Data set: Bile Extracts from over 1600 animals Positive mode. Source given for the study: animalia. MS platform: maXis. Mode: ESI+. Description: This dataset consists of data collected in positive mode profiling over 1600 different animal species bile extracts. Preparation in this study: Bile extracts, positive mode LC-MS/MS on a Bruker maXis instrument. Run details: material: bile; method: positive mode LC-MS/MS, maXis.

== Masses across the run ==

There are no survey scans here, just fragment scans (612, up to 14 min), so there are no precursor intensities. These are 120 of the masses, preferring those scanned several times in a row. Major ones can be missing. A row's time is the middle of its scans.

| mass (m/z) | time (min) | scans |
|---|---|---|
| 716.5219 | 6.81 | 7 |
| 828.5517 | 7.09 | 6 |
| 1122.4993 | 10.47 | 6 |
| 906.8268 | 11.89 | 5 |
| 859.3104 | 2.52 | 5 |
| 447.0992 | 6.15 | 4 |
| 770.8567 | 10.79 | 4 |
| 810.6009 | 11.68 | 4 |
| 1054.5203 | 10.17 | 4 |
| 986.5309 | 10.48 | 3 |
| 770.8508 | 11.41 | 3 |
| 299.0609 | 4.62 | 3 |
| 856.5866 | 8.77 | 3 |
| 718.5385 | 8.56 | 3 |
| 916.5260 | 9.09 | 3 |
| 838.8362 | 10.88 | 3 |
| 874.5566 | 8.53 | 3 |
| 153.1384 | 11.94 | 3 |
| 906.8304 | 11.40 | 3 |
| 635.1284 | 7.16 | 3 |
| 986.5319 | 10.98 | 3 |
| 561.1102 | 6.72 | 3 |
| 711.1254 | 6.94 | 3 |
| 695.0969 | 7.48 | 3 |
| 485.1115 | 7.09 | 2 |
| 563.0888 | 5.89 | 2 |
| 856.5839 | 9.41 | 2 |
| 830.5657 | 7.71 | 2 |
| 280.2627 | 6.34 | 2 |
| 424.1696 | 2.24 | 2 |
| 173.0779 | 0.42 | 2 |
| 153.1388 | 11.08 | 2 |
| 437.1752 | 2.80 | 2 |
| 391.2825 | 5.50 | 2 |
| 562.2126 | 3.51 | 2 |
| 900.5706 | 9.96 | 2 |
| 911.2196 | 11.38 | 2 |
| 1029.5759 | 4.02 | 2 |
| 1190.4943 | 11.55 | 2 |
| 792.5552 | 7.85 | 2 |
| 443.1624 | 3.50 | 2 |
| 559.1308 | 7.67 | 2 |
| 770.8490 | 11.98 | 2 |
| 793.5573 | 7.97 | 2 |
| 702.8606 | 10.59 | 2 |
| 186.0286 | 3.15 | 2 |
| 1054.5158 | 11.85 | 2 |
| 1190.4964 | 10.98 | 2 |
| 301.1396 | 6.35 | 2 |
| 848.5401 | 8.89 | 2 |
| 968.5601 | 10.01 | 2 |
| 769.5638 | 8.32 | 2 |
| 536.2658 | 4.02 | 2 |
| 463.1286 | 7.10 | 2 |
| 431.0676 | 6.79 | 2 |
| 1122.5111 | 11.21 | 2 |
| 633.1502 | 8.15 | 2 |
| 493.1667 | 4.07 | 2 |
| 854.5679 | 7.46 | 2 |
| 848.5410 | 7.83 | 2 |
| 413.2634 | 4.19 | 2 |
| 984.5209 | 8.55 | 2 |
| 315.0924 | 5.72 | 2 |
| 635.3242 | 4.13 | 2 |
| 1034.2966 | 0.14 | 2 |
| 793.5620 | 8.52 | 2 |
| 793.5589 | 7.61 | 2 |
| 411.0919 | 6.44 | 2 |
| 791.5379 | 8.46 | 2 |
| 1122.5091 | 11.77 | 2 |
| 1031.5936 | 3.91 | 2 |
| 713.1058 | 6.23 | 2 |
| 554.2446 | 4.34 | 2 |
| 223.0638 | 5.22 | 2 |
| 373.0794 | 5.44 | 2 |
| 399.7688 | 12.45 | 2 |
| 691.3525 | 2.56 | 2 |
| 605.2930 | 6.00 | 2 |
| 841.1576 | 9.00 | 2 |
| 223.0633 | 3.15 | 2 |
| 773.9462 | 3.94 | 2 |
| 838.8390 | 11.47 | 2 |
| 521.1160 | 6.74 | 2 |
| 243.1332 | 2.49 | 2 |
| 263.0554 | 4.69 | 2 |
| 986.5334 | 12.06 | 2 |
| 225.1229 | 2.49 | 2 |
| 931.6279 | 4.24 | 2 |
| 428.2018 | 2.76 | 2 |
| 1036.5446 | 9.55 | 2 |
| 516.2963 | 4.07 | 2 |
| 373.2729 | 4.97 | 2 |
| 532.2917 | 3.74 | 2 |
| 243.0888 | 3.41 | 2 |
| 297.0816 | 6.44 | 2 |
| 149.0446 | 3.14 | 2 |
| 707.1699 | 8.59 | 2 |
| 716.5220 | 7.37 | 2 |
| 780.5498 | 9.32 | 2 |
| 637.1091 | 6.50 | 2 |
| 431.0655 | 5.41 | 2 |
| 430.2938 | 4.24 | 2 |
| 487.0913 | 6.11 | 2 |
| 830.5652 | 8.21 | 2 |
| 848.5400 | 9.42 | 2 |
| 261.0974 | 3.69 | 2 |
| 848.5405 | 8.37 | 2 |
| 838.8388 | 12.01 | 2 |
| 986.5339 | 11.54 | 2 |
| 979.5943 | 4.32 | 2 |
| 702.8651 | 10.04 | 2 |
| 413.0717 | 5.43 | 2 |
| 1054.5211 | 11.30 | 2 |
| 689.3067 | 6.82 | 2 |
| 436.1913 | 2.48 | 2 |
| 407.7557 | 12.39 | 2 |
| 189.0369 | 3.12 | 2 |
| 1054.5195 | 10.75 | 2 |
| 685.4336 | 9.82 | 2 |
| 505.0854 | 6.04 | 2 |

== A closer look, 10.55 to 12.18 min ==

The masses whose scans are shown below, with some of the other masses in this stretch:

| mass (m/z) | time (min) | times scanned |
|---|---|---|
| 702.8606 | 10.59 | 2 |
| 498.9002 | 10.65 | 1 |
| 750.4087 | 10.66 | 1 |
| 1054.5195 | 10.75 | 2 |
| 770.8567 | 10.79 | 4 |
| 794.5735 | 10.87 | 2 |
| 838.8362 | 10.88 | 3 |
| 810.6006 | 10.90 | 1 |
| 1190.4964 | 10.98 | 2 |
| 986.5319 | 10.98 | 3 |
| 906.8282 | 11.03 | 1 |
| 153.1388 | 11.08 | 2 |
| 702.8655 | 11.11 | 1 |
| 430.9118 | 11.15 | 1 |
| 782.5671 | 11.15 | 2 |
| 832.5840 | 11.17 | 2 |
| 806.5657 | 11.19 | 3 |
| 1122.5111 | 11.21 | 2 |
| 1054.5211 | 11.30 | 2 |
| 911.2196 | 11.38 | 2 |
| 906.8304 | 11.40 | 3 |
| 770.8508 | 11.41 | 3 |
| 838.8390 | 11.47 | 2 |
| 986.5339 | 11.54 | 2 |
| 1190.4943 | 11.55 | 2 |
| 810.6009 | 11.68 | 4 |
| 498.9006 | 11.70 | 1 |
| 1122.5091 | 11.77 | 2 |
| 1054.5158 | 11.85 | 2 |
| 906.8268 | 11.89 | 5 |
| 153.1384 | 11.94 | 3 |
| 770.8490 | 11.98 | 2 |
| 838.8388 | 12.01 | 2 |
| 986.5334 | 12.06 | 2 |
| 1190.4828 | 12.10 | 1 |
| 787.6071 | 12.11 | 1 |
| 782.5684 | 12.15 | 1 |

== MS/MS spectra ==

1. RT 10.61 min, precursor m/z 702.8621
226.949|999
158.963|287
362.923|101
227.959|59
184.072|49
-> Likely salt cluster ion. This scan alone may not settle the call.

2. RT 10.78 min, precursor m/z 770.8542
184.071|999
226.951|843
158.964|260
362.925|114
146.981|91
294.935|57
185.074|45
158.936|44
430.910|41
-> Likely salt cluster ion. This scan alone may not settle the call.

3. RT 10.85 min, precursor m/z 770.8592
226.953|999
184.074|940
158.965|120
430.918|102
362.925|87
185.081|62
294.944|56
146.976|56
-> Likely salt cluster ion: C11H7O18F6Na10+.

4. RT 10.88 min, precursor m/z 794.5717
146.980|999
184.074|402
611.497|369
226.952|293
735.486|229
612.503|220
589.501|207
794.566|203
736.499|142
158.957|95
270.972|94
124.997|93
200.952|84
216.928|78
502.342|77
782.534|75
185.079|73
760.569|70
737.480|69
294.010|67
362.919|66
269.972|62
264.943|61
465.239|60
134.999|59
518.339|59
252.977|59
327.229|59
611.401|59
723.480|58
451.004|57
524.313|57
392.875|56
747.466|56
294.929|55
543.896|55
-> Ion formula probably C45H81NO8P+.

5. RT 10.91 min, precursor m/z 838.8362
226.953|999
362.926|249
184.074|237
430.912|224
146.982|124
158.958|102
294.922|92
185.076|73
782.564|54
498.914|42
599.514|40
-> Likely salt cluster ion. This scan alone may not settle the call.

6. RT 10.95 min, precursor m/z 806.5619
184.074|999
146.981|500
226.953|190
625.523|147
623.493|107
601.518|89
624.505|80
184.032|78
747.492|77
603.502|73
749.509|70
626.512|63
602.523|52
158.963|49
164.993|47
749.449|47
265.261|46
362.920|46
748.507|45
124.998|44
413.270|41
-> C46H81NO8P+; most likely C46H80NO8P as [M+H]+. No structure assigned. Class: Glycerophospholipids.
Peak formulas, by exact mass:
  124.998: C2H6O4P+
  164.993: C4H6O5P+
  601.518: C39H69O4+
  603.502: C38H67O5+
  747.492: C43H72O8P+ (C3H9N lost)
  749.509: C43H74O8P+ (C3H7N lost)

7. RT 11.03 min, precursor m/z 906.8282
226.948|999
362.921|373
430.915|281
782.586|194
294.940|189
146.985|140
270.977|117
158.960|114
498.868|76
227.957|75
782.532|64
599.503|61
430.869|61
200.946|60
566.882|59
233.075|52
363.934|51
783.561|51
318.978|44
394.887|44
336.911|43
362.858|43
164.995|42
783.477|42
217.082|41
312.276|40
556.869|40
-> Likely salt cluster ion. This scan alone may not settle the call.

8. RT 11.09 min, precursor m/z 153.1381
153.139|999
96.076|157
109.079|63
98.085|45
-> Ion formula probably C9H17N2+.

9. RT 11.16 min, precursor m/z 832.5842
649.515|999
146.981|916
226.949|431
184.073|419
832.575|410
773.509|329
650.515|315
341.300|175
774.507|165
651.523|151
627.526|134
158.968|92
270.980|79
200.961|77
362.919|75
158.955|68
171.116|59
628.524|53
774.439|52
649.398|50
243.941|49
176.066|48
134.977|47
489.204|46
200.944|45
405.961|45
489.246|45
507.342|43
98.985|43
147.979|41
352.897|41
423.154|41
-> C48H83NO8P+; most likely C48H82NO8P as [M+H]+. No structure assigned. Class: Glycerophospholipids.
Peak formulas, by exact mass:
  98.985: H4O4P+
  147.979: C3H3NO4P+
  158.968: CH4O7P+
  171.116: C13H15+
  184.073: C5H15NO4P+
  773.509: C45H74O8P+ (C3H9N lost)
  774.507: C44H73NO8P+ (C4H10 lost)
  832.575: precursor

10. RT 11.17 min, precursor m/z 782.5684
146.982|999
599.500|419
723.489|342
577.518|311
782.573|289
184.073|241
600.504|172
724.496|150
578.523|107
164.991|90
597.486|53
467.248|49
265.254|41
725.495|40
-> Ion formula C42H82NNaO8P+; adduct and structure open. Class: Glycerophospholipids.
Peak formulas, by exact mass:
  146.982: C2H5NaO4P+
  164.991: C2H7NaO5P+
  265.254: C18H33O+
  723.489: C39H73NaO8P+ (C3H9N lost)
  782.573: precursor

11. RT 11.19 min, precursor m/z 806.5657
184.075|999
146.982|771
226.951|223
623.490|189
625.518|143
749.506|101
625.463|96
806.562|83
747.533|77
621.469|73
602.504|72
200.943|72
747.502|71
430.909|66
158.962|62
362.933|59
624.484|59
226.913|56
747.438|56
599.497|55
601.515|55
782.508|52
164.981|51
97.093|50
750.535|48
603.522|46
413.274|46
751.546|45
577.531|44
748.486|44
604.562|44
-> Likely the lipid PC 38:6 (C46H80NO8P, [M+H]+).
Peak formulas, by exact mass:
  146.982: C4H4O4P+
  747.502: C43H72O8P+ (C3H9N lost)
  747.533: C44H76O7P+ (C2H5NO lost)
  748.486: C42H71NO8P+ (C4H10 lost)
  749.506: C43H74O8P+ (C3H7N lost)
  750.535: C43H77NO7P+ (C3H4O lost)
  806.562: precursor

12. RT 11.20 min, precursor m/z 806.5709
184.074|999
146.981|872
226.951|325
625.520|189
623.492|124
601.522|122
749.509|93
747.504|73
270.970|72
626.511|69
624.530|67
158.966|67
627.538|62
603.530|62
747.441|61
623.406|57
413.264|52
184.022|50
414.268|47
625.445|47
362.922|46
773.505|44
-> C46H81NO8P+; most likely C46H80NO8P as [M+H]+. No structure assigned. Class: Glycerophospholipids.
Peak formulas, by exact mass:
  184.022: C7H6NO5+
  601.522: C39H69O4+
  623.406: C35H60O7P+
  627.538: C41H71O4+
  749.509: C43H74O8P+ (C3H7N lost)

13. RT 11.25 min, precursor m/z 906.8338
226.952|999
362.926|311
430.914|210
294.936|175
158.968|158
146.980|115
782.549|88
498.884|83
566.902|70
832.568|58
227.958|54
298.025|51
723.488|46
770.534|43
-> Likely salt cluster ion: C13H13O26Na14+. This scan alone may not settle the call.

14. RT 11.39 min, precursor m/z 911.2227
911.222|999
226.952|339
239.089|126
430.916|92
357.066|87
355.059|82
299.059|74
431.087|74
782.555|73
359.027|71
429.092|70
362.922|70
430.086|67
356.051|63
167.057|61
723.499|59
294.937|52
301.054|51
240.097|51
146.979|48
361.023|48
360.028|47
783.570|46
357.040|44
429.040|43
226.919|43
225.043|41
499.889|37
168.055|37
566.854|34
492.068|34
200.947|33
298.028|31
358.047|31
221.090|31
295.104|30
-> Likely siloxane background ion. This scan alone may not settle the call.

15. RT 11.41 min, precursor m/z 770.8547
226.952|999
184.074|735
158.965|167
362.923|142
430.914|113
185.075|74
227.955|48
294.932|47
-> Likely salt cluster ion.

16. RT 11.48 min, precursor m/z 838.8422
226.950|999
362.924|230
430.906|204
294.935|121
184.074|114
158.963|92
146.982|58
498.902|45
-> Likely salt cluster ion.

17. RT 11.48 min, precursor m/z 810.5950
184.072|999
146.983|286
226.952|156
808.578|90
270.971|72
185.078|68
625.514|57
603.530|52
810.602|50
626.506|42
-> Likely the lipid PC 38:4 (C46H84NO8P, [M+H]+). This scan alone may not settle the call.
Peak formulas, by exact mass:
  146.983: C4H4O4P+
  184.072: C5H15NO4P+
  810.602: precursor

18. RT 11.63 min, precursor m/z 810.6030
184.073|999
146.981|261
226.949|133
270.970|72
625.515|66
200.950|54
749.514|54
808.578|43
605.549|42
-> [M+H]+ of PC 38:4, C46H84NO8P.
Peak formulas, by exact mass:
  184.073: C5H15NO4P+
  605.549: C39H73O4+

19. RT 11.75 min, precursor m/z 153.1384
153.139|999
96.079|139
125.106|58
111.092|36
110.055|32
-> Ion formula C9H17N2+; adduct and structure open. Class: Azepanes.
Peak formulas, by exact mass:
  96.079: C6H10N+ (C3H7N lost)
  111.092: C6H11N2+ (C3H6 lost)
  125.106: C7H13N2+ (C2H4 lost)
  153.139: precursor

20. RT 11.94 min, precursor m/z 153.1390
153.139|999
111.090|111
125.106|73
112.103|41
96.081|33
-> Ion formula C9H17N2+; adduct and structure open. Class: Azepanes.
Peak formulas, by exact mass:
  96.081: C6H10N+ (C3H7N lost)
  111.090: C6H11N2+ (C3H6 lost)
  125.106: C7H13N2+ (C2H4 lost)
  153.139: precursor

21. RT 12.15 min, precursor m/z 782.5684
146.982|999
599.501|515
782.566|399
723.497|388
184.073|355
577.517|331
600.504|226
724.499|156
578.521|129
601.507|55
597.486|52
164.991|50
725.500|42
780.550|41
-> Ion formula C42H82NNaO8P+; adduct and structure open. Class: Glycerophospholipids.
Peak formulas, by exact mass:
  146.982: C2H5NaO4P+
  164.991: C2H7NaO5P+
  723.497: C39H73NaO8P+ (C3H9N lost)
  782.566: precursor

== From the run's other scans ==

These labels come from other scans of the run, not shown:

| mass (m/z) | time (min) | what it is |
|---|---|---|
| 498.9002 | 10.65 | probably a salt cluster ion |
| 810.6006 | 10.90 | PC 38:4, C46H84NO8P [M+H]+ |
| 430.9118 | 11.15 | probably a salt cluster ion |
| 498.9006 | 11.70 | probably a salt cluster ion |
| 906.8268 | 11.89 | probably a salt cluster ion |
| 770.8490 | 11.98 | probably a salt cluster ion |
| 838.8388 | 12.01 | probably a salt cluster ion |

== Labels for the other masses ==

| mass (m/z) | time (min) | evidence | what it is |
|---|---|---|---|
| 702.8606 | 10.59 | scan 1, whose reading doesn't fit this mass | unlabelled |
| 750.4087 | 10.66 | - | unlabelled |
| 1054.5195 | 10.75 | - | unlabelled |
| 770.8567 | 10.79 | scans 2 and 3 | probably a salt cluster ion |
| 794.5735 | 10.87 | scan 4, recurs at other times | tentatively C45H81NO8P+ (perhaps background, or a peak's tail) |
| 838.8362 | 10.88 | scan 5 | probably a salt cluster ion |
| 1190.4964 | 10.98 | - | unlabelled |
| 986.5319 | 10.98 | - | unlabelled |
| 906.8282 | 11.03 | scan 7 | probably a salt cluster ion |
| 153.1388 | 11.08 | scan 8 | tentatively C9H17N2+ |
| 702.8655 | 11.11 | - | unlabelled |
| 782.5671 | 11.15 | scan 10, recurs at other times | C42H82NNaO8P+ (perhaps background, or a peak's tail) |
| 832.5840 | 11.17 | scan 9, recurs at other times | probably C48H82NO8P [M+H]+ (perhaps background, or a peak's tail) |
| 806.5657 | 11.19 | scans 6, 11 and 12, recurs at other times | likely PC 38:6, C46H80NO8P [M+H]+ (perhaps background, or a peak's tail) |
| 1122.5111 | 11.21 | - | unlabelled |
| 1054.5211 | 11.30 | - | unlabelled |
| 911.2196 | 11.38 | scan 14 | probably a siloxane background ion |
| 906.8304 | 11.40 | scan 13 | probably a salt cluster ion |
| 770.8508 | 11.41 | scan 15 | probably a salt cluster ion |
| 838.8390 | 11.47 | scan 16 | probably a salt cluster ion |
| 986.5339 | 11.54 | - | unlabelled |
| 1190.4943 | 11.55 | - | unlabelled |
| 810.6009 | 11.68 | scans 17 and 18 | likely PC 38:4, C46H84NO8P [M+H]+ |
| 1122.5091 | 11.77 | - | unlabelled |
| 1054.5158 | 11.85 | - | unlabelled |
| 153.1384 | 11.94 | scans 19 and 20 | C9H17N2+ |
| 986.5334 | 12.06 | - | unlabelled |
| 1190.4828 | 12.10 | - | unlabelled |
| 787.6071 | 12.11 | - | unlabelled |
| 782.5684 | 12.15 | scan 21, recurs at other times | C42H82NNaO8P+ (perhaps background, or a peak's tail) |